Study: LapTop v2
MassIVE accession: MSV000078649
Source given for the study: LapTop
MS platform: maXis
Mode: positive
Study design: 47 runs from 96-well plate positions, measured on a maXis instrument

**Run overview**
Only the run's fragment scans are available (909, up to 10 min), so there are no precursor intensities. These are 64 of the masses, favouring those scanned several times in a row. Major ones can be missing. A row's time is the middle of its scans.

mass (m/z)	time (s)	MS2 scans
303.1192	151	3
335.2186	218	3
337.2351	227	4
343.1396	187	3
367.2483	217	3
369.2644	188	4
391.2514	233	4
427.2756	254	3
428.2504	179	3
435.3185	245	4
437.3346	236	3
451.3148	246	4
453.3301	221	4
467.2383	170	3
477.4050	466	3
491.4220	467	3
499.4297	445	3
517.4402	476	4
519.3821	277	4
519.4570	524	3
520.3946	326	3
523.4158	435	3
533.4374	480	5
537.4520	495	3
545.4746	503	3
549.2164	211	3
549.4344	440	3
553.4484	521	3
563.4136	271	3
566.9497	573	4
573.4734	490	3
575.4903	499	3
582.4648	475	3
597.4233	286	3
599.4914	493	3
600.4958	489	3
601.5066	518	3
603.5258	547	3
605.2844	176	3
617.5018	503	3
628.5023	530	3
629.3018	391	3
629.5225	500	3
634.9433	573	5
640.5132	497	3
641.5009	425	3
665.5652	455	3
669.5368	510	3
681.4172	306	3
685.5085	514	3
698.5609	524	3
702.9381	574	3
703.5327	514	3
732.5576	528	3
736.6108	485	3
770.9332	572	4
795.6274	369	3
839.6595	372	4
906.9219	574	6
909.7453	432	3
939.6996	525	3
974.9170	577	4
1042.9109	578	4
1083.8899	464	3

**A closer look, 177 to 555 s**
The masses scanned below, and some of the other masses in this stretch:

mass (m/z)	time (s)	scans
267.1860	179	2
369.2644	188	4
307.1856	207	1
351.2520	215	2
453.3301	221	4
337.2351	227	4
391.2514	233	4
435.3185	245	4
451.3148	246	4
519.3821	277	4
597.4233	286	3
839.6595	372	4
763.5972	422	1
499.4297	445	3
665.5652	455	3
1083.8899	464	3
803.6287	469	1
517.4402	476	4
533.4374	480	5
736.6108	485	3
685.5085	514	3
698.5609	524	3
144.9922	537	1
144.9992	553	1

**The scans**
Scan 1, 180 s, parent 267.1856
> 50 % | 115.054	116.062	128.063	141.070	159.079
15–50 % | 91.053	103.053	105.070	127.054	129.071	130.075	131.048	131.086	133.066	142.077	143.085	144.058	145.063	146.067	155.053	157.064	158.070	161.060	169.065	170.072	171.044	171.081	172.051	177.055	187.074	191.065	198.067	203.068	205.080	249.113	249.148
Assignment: Tentative composition C18H23N2+. Some main peaks are unassigned, so the spectrum may be mixed.

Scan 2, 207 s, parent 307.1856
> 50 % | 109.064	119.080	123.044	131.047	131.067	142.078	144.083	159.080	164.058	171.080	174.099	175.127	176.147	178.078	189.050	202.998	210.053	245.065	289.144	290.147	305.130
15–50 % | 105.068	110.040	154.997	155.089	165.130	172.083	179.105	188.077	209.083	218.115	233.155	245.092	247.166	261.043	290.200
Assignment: Tentative composition C16H28NaO4+. This spectrum alone may not be enough to confirm it. Some main peaks are unassigned, so the spectrum may be mixed.

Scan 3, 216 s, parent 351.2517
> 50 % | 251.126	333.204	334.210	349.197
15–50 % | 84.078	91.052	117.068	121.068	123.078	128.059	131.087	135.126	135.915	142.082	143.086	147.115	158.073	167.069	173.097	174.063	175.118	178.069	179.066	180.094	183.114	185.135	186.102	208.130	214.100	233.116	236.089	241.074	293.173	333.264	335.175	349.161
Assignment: Tentative composition C21H35O4+. This spectrum alone may not be enough to confirm it.

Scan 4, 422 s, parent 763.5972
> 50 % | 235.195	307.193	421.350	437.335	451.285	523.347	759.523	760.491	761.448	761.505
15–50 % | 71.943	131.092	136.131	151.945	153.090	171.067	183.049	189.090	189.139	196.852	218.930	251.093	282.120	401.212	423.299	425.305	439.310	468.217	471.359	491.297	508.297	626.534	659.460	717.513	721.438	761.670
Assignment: Tentative composition C41H84N2O8P+.

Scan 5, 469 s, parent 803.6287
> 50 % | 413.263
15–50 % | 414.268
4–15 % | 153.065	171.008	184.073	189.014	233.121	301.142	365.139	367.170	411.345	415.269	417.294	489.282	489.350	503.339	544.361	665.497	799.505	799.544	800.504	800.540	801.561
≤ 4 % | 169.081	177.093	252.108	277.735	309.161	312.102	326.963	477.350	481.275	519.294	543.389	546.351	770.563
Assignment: Tentative composition C44H88N2O8P+.

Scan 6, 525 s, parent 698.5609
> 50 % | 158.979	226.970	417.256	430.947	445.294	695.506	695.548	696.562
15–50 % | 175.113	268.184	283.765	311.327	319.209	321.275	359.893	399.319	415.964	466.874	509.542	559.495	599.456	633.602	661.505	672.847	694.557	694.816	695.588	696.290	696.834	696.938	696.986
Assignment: Likely inorganic or metal-containing ion.

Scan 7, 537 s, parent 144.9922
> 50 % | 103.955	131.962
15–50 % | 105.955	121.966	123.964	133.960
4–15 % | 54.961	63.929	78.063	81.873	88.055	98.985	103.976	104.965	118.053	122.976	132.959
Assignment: Likely inorganic or metal-containing ion.

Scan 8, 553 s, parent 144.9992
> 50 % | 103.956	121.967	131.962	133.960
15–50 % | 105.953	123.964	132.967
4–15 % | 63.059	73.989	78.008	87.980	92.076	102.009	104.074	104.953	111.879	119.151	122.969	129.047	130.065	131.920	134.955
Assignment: Likely inorganic or metal-containing ion.

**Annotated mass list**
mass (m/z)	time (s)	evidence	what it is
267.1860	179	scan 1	tentatively C18H23N2+ (the spectrum may be mixed)
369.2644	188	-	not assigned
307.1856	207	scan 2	tentatively C16H28NaO4+ (the spectrum may be mixed)
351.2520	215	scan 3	tentatively C21H35O4+
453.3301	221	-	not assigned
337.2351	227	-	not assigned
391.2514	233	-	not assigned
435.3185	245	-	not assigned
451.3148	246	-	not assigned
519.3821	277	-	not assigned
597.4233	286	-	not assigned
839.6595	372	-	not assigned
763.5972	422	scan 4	tentatively C41H84N2O8P+
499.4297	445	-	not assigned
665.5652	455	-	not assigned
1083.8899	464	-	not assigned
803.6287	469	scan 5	tentatively C44H88N2O8P+
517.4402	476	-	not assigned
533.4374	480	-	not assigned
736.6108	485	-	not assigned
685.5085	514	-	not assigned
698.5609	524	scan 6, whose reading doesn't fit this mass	not assigned
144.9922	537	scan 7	probably an inorganic or metal-containing ion
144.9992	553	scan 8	probably an inorganic or metal-containing ion